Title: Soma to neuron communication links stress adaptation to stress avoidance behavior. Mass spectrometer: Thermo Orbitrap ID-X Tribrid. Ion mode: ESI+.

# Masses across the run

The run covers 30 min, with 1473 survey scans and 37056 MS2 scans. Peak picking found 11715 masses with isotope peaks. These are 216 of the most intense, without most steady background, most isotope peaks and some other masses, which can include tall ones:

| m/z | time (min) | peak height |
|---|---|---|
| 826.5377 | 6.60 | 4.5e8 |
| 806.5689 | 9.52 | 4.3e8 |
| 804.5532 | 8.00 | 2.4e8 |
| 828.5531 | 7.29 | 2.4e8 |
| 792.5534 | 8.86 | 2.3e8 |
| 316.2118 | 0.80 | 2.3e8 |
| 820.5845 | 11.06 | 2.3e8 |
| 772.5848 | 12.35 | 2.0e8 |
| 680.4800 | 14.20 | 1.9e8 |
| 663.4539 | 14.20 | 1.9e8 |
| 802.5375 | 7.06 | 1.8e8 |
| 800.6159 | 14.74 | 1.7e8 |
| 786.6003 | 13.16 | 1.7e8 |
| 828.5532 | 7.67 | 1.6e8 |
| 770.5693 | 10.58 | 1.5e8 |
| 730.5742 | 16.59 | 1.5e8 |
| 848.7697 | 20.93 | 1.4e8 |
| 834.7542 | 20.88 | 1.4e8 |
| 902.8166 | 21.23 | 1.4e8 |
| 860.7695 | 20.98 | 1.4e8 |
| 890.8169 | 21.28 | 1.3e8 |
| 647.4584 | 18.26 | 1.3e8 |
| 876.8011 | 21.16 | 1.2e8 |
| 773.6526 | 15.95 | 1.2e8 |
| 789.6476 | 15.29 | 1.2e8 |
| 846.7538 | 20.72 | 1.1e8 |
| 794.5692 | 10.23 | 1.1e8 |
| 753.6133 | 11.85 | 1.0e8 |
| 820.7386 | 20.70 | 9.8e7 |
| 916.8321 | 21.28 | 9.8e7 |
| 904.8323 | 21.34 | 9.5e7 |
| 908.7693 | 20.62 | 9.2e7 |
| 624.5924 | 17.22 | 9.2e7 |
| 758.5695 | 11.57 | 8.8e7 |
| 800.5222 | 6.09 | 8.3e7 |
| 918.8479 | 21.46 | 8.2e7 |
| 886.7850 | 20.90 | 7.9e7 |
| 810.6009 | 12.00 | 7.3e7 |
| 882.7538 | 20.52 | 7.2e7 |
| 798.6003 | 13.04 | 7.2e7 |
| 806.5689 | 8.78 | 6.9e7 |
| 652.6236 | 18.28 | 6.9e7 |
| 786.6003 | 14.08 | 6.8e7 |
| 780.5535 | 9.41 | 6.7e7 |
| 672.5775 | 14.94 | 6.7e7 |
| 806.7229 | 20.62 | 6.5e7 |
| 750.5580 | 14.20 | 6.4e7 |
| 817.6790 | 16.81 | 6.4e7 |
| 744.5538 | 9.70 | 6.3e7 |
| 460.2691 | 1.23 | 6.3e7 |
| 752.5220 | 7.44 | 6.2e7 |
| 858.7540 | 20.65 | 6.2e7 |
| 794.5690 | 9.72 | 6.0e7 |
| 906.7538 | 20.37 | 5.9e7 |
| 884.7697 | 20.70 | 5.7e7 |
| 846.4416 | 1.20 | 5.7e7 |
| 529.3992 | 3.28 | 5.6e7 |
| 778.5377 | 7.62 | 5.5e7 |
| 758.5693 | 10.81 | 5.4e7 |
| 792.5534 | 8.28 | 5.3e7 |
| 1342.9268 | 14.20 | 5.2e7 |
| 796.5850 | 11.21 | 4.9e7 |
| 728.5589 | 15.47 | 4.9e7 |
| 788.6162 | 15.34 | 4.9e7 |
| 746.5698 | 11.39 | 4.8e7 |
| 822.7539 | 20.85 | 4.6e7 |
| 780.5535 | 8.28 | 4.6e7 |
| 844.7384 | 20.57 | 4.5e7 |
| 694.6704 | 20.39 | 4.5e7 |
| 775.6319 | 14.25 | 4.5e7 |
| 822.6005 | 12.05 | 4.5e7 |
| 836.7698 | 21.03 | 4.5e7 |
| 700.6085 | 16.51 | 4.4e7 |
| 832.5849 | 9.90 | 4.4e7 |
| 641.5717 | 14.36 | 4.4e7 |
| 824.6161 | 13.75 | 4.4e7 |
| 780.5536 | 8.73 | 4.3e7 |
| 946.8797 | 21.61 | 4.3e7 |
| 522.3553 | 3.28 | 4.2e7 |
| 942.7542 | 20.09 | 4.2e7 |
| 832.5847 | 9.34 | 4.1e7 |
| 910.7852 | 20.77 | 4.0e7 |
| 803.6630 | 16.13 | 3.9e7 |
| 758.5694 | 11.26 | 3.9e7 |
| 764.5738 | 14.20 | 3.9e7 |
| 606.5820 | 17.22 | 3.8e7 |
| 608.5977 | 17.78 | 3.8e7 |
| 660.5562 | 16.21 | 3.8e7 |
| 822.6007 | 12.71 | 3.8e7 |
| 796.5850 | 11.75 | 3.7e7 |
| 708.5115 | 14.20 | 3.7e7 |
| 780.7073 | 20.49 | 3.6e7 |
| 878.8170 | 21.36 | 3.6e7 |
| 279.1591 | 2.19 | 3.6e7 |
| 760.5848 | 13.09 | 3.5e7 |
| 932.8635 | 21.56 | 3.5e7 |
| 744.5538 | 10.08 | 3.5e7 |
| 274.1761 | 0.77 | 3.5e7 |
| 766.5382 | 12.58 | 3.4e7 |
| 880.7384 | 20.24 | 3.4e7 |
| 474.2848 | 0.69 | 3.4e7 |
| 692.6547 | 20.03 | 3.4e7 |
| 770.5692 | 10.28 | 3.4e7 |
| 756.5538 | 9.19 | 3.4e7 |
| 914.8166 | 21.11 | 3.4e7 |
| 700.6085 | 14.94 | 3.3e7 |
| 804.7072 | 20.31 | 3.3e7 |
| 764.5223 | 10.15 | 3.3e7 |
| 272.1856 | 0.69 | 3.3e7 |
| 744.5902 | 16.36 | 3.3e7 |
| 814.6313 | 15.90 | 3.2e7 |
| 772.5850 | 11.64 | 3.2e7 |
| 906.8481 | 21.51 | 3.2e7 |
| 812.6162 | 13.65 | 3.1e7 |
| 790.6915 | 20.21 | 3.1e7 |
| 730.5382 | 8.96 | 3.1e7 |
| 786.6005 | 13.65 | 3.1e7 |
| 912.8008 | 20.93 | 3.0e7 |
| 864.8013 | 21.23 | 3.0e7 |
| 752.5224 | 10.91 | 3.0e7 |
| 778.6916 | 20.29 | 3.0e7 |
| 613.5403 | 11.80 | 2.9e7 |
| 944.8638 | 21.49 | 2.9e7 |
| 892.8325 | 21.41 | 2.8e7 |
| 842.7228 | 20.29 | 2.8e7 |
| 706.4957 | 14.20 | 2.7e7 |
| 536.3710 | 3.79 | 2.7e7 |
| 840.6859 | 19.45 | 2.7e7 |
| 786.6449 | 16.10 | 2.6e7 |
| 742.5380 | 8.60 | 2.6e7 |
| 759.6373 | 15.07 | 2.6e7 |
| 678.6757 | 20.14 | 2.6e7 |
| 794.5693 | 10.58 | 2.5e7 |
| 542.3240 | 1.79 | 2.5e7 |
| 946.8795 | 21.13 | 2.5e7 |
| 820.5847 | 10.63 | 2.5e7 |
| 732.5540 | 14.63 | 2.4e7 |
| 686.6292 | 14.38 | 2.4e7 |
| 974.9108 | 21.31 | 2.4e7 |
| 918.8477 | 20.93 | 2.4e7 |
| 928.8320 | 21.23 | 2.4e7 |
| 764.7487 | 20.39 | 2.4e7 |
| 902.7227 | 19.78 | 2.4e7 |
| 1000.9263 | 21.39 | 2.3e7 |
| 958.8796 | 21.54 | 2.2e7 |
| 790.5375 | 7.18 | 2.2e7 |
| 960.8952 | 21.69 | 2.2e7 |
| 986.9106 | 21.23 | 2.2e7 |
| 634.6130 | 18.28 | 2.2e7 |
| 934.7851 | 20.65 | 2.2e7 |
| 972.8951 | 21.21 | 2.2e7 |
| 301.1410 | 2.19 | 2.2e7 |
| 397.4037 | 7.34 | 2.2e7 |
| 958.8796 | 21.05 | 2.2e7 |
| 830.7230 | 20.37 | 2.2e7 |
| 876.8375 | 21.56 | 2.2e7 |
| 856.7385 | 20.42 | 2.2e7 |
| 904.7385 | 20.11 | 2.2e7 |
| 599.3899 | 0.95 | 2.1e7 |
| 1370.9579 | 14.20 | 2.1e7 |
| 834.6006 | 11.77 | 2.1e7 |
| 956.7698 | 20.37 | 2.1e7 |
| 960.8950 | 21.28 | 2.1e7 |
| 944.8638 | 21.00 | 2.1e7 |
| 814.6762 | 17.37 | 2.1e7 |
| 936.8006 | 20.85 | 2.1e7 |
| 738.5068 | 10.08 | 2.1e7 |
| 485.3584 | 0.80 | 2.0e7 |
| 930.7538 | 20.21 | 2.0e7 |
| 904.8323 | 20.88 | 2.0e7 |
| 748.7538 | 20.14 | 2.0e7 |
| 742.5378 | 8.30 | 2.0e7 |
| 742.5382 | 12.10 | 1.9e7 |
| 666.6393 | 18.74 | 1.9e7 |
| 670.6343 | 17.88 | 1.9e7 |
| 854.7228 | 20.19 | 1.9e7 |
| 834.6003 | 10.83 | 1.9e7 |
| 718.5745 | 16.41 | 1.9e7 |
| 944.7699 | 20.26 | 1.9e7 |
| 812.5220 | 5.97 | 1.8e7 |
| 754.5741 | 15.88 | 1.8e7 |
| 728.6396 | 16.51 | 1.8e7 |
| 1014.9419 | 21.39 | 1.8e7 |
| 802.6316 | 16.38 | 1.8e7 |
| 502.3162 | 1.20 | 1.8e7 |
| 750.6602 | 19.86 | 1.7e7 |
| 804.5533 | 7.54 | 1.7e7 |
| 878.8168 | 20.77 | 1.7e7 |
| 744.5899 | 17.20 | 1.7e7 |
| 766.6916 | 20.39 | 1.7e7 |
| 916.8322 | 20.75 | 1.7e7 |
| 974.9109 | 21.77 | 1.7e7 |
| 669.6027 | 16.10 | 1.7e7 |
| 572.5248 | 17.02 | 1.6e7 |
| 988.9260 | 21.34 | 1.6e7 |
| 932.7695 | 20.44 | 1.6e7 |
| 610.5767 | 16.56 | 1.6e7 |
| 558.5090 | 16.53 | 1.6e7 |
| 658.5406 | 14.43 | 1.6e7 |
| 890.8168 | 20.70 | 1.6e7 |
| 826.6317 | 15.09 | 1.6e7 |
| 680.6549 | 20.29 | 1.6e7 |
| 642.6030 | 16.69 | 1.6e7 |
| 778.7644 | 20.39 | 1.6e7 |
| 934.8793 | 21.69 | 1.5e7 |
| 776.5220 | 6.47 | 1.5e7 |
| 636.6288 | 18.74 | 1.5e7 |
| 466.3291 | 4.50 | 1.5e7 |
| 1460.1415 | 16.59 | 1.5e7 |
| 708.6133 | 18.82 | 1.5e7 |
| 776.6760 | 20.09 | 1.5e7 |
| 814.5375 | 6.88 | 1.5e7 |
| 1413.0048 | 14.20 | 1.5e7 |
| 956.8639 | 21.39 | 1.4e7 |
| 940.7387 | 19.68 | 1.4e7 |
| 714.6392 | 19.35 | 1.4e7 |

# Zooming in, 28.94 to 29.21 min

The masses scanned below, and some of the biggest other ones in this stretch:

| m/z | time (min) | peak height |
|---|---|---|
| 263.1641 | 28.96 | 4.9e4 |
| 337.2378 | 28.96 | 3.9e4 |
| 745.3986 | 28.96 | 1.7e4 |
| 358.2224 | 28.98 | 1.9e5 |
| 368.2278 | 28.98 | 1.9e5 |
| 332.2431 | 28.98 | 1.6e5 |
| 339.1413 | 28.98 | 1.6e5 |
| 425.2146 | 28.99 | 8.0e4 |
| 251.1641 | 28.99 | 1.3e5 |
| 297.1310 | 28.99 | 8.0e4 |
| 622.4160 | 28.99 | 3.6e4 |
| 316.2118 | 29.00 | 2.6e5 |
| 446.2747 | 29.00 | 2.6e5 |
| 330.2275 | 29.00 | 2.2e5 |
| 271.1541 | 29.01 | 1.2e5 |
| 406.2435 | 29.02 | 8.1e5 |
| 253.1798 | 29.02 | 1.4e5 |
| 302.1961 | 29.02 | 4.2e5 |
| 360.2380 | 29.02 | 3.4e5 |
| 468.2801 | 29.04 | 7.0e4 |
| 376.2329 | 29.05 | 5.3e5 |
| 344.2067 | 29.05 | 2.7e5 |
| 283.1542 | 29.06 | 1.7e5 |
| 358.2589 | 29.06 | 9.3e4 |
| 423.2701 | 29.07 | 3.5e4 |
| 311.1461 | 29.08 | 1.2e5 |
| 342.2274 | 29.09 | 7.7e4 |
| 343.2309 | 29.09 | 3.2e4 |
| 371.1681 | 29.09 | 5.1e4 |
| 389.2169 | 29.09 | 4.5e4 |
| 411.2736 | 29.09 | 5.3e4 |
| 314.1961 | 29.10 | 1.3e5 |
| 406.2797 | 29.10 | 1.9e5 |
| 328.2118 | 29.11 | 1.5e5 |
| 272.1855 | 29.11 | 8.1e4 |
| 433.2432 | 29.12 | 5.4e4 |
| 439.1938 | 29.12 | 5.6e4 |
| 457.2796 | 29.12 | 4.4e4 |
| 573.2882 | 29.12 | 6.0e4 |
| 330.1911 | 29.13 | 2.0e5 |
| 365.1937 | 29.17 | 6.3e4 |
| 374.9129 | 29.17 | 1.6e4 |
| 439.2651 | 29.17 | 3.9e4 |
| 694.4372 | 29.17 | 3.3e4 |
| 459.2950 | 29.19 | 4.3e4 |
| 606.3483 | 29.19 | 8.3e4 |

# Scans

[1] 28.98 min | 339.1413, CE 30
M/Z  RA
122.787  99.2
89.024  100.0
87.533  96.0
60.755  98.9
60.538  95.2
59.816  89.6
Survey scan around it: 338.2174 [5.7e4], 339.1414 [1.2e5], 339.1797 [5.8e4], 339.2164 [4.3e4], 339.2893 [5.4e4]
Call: Ion formula C15H24NaO7+; adduct and structure open. This ion alone may not settle the call. Some main peaks are unassigned, so the spectrum may be mixed. The spectrum may be mixed.

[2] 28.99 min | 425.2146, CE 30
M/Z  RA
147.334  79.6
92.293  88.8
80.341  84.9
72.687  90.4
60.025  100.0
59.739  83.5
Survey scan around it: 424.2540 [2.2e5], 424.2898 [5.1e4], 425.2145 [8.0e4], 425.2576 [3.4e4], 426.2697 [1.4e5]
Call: Tentative composition C20H34NaO8+. This ion alone may not settle the call. Some main peaks are unassigned, so the spectrum may be mixed.

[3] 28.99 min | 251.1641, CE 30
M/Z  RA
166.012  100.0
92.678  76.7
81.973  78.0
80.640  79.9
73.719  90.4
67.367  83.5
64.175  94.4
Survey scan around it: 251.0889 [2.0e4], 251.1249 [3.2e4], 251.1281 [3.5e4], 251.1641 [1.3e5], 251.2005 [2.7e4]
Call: Ion formula C15H23O3+; adduct and structure open. This scan alone may not settle the call. Some main peaks are unassigned, so the spectrum may be mixed.

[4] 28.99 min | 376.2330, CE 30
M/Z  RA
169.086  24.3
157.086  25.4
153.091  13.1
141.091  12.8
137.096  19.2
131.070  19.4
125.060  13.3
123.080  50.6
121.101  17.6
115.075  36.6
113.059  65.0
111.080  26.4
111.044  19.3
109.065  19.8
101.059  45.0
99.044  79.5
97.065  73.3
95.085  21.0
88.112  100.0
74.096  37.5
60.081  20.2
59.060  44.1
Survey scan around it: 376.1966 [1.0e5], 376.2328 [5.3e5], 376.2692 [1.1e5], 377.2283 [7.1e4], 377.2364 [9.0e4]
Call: Tentative composition C18H34NO7+.
Fragment ions: m/z 95.085 C7H11+; m/z 97.065 C6H9O+; m/z 99.044 C5H7O2+; m/z 101.059 C5H9O2+; m/z 109.065 C7H9O+; m/z 111.044 C6H7O2+; m/z 111.080 C7H11O+; m/z 113.059 C6H9O2+; m/z 115.075 C6H11O2+; m/z 121.101 C9H13+; m/z 123.080 C8H11O+; m/z 125.060 C7H9O2+; m/z 131.070 C6H11O3+; m/z 137.096 C9H13O+; m/z 141.091 C8H13O2+; m/z 153.091 C9H13O2+; m/z 157.086 C8H13O3+; m/z 169.086 C9H13O3+

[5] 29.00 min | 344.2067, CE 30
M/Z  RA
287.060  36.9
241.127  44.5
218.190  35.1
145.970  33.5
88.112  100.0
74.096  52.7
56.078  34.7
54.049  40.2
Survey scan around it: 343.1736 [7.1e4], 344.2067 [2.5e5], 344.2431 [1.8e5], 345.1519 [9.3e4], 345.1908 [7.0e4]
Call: Tentative composition C17H30NO6+. This scan alone may not settle the call. Some main peaks are unassigned, so the spectrum may be mixed. The spectrum may be mixed.

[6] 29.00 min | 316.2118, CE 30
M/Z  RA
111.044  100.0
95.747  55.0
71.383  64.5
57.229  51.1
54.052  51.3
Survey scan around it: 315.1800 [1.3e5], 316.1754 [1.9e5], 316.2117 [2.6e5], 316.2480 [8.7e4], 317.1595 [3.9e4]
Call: Ion formula C16H30NO5+; adduct and structure open. This scan alone may not settle the call. Some main peaks are unassigned, so the spectrum may be mixed. The spectrum may be mixed.

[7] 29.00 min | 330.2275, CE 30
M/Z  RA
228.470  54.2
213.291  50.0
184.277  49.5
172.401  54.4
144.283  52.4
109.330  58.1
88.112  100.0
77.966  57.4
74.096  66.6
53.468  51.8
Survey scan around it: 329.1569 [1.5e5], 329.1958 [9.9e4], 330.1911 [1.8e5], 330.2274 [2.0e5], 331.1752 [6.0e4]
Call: Ion formula C17H32NO5+; adduct and structure open. Some main peaks are unassigned, so the spectrum may be mixed. The spectrum may be mixed.

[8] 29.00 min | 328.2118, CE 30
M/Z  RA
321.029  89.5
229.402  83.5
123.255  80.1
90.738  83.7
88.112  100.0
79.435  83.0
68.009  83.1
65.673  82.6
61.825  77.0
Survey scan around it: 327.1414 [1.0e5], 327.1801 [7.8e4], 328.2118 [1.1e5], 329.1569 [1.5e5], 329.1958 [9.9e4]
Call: Tentative composition C17H30NO5+. Some main peaks are unassigned, so the spectrum may be mixed. The spectrum may be mixed.

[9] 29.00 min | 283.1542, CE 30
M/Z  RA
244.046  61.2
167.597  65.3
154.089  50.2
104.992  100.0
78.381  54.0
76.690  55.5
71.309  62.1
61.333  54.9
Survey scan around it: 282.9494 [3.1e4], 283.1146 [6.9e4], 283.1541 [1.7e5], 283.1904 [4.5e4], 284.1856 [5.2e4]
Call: Tentative composition C15H23O5+. This ion alone may not settle the call. Some main peaks are unassigned, so the spectrum may be mixed. The spectrum may be mixed.

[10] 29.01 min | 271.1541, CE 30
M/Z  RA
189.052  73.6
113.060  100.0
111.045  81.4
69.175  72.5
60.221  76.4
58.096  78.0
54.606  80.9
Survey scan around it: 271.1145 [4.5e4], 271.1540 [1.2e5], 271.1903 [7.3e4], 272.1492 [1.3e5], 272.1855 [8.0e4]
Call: Tentative composition C14H23O5+. This ion alone may not settle the call. Some main peaks are unassigned, so the spectrum may be mixed.

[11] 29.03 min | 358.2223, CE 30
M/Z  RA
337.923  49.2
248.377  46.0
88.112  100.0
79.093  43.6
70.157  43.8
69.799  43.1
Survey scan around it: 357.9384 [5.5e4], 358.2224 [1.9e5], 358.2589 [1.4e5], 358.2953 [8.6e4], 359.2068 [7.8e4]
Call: Tentative composition C18H32NO6+. This scan alone may not settle the call. Some main peaks are unassigned, so the spectrum may be mixed. The spectrum may be mixed.

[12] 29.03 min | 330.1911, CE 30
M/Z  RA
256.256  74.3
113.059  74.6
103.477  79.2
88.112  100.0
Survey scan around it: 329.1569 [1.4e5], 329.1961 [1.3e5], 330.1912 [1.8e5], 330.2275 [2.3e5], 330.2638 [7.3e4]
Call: Tentative composition C16H28NO6+. The spectrum may be mixed.
Fragment ions: m/z 88.112 C5H14N+; m/z 113.059 C6H9O2+

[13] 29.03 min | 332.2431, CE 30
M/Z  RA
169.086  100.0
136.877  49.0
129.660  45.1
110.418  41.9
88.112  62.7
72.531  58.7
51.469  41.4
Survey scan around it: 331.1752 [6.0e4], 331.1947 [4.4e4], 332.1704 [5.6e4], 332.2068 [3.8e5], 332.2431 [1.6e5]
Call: Tentative composition C17H34NO5+. This scan alone may not settle the call. Some main peaks are unassigned, so the spectrum may be mixed. The spectrum may be mixed.

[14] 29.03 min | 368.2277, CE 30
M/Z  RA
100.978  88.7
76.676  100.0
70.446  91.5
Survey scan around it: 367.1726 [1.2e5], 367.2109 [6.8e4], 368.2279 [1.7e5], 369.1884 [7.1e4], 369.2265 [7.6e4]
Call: Tentative composition C16H34NO8+. This ion alone may not settle the call. Some main peaks are unassigned, so the spectrum may be mixed.

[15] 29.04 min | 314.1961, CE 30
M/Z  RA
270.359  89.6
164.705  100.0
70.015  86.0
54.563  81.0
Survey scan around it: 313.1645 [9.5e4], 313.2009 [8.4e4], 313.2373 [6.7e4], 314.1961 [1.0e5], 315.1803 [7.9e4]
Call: Tentative composition C16H28NO5+. This scan alone may not settle the call. Some main peaks are unassigned, so the spectrum may be mixed. The spectrum may be mixed.

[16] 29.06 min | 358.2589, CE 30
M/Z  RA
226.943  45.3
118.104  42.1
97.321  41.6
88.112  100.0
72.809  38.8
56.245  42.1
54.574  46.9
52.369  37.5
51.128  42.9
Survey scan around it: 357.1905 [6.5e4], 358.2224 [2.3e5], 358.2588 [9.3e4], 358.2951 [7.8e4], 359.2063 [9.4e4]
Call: Tentative composition C19H36NO5+. This scan alone may not settle the call. Some main peaks are unassigned, so the spectrum may be mixed. The spectrum may be mixed.

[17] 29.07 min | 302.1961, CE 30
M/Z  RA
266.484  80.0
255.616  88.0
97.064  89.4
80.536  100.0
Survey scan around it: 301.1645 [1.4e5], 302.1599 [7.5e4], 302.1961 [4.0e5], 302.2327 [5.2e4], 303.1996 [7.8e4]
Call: Ion formula C15H28NO5+; adduct and structure open. This scan alone may not settle the call. Some main peaks are unassigned, so the spectrum may be mixed.

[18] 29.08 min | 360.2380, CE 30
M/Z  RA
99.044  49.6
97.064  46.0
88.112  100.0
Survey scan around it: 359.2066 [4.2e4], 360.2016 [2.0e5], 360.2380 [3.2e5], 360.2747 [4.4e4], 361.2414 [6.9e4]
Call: Ion formula C18H34NO6+; adduct and structure open.
Fragment ions: m/z 88.112 C5H14N+; m/z 97.064 C6H9O+; m/z 99.044 C5H7O2+

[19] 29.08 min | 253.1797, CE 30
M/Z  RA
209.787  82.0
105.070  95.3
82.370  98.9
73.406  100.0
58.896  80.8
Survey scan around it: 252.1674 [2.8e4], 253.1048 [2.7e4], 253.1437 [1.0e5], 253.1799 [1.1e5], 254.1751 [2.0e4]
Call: Tentative composition C15H25O3+. Some main peaks are unassigned, so the spectrum may be mixed. The spectrum may be mixed.

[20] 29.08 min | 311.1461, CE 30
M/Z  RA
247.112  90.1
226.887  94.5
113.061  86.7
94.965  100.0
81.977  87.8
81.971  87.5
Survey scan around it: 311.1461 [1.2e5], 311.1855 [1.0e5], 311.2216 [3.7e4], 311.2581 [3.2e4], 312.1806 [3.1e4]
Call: Tentative composition C14H24NaO6+. This ion alone may not settle the call. Some main peaks are unassigned, so the spectrum may be mixed. The spectrum may be mixed.

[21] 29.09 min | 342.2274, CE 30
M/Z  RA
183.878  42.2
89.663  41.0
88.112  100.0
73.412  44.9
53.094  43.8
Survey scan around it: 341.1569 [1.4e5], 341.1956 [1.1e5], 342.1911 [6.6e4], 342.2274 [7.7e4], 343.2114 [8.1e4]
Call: Tentative composition C18H32NO5+. This ion alone may not settle the call. Some main peaks are unassigned, so the spectrum may be mixed. The spectrum may be mixed.

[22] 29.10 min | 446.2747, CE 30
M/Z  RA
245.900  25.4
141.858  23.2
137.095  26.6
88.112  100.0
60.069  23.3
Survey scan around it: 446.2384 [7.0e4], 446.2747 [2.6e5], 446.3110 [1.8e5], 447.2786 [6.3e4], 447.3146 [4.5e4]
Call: Tentative composition C22H40NO8+. This scan alone may not settle the call. The spectrum may be mixed.
Fragment ions: m/z 88.112 C5H14N+; m/z 137.095 C9H13O+

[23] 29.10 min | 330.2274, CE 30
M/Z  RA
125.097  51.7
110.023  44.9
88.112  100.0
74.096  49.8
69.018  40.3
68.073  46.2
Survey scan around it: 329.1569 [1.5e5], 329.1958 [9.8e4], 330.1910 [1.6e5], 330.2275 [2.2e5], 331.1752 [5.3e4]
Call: Ion formula C17H32NO5+; adduct and structure open.
Fragment ions: m/z 74.096 C4H12N+; m/z 88.112 C5H14N+; m/z 110.023 C5H4NO2+

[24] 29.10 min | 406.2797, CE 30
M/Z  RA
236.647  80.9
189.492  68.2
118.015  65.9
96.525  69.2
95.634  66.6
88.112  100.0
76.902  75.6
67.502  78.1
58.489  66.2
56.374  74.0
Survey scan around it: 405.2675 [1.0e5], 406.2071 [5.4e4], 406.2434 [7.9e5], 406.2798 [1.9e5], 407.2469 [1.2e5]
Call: Tentative composition C20H40NO7+. This scan alone may not settle the call. Some main peaks are unassigned, so the spectrum may be mixed. The spectrum may be mixed.

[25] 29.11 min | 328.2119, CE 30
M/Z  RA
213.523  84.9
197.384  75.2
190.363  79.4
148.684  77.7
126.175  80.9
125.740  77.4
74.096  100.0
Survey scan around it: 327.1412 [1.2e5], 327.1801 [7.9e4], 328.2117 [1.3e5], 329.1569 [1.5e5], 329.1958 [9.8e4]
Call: Tentative composition C17H30NO5+. This ion alone may not settle the call. Some main peaks are unassigned, so the spectrum may be mixed. The spectrum may be mixed.

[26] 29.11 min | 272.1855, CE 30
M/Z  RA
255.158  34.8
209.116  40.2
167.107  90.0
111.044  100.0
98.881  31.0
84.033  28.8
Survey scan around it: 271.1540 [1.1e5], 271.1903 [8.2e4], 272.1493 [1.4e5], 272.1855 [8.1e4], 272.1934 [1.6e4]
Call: Ion formula C14H26NO4+; adduct and structure open.
Fragment ions: m/z 111.044 C6H7O2+ loss of C8H19NO2; m/z 167.107 C10H15O2+ loss of C4H11NO2; m/z 209.116 C12H17O3+; m/z 255.158 C14H23O4+ loss of NH3

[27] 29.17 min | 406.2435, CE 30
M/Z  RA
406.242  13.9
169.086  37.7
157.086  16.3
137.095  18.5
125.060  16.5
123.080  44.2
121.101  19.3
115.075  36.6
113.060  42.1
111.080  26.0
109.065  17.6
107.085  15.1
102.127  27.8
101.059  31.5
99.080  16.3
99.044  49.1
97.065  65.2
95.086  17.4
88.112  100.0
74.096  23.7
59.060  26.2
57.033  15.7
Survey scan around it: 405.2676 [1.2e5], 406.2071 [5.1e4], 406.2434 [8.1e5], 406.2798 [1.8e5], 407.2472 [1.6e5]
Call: Tentative composition C19H36NO8+.
Fragment ions: m/z 57.033 C3H5O+; m/z 95.086 C7H11+; m/z 97.065 C6H9O+; m/z 99.044 C5H7O2+; m/z 99.080 C6H11O+; m/z 101.059 C5H9O2+; m/z 107.085 C8H11+; m/z 109.065 C7H9O+; m/z 111.080 C7H11O+; m/z 113.060 C6H9O2+; m/z 115.075 C6H11O2+; m/z 121.101 C9H13+; m/z 123.080 C8H11O+; m/z 125.060 C7H9O2+; m/z 137.095 C9H13O+; m/z 157.086 C8H13O3+; m/z 169.086 C9H13O3+; m/z 406.242 C19H36NO8+ (precursor)

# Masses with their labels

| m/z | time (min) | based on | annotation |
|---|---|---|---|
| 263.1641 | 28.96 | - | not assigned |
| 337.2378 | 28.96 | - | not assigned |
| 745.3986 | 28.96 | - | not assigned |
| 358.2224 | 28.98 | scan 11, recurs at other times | tentatively C18H32NO6+ (the spectrum may be mixed) (perhaps background, or a peak's tail) |
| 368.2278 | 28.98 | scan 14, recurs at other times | tentatively C16H34NO8+ (the spectrum may be mixed) (perhaps background, or a peak's tail) |
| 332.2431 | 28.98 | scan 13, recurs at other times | tentatively C17H34NO5+ (the spectrum may be mixed) (perhaps background, or a peak's tail) |
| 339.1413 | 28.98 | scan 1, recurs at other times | probably C15H24NaO7+ (the spectrum may be mixed) (perhaps background, or a peak's tail) |
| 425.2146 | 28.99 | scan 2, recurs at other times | tentatively C20H34NaO8+ (the spectrum may be mixed) (perhaps background, or a peak's tail) |
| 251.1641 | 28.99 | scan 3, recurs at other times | probably C15H23O3+ (the spectrum may be mixed) (perhaps background, or a peak's tail) |
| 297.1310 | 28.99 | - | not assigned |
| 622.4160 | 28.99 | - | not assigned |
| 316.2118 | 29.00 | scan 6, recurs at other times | probably C16H30NO5+ (the spectrum may be mixed) (perhaps background, or a peak's tail) |
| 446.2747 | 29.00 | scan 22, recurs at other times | tentatively C22H40NO8+ (the spectrum may be mixed) (perhaps background, or a peak's tail) |
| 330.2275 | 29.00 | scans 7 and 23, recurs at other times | probably C17H32NO5+ (the spectrum may be mixed) (perhaps background, or a peak's tail) |
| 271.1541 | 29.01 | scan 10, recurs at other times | tentatively C14H23O5+ (the spectrum may be mixed) (perhaps background, or a peak's tail) |
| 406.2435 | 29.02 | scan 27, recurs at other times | tentatively C19H36NO8+ (perhaps background, or a peak's tail) |
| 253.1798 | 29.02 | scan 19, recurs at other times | tentatively C15H25O3+ (the spectrum may be mixed) (perhaps background, or a peak's tail) |
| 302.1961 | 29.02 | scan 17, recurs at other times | probably C15H28NO5+ (the spectrum may be mixed) (perhaps background, or a peak's tail) |
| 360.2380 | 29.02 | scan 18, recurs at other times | C18H34NO6+ (perhaps background, or a peak's tail) |
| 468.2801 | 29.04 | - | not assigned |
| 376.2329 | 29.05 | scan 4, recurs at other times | tentatively C18H34NO7+ (perhaps background, or a peak's tail) |
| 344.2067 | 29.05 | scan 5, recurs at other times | tentatively C17H30NO6+ (the spectrum may be mixed) (perhaps background, or a peak's tail) |
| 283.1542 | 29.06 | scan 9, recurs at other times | tentatively C15H23O5+ (the spectrum may be mixed) (perhaps background, or a peak's tail) |
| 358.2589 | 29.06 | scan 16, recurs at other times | tentatively C19H36NO5+ (the spectrum may be mixed) (perhaps background, or a peak's tail) |
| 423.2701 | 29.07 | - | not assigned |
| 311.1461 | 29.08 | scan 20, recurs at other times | tentatively C14H24NaO6+ (the spectrum may be mixed) (perhaps background, or a peak's tail) |
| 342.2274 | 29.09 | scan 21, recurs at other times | tentatively C18H32NO5+ (the spectrum may be mixed) (perhaps background, or a peak's tail) |
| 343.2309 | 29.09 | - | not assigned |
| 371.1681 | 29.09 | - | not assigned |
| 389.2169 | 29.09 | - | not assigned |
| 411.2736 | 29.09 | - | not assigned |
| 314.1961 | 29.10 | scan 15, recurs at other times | tentatively C16H28NO5+ (the spectrum may be mixed) (perhaps background, or a peak's tail) |
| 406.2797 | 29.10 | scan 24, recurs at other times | tentatively C20H40NO7+ (the spectrum may be mixed) (perhaps background, or a peak's tail) |
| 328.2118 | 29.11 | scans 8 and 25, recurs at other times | tentatively C17H30NO5+ (the spectrum may be mixed) (perhaps background, or a peak's tail) |
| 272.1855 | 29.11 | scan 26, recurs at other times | C14H26NO4+ (perhaps background, or a peak's tail) |
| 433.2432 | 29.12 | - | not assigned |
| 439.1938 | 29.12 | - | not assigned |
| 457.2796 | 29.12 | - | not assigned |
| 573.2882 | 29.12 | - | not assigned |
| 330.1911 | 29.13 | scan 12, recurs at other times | tentatively C16H28NO6+ (the spectrum may be mixed) (perhaps background, or a peak's tail) |
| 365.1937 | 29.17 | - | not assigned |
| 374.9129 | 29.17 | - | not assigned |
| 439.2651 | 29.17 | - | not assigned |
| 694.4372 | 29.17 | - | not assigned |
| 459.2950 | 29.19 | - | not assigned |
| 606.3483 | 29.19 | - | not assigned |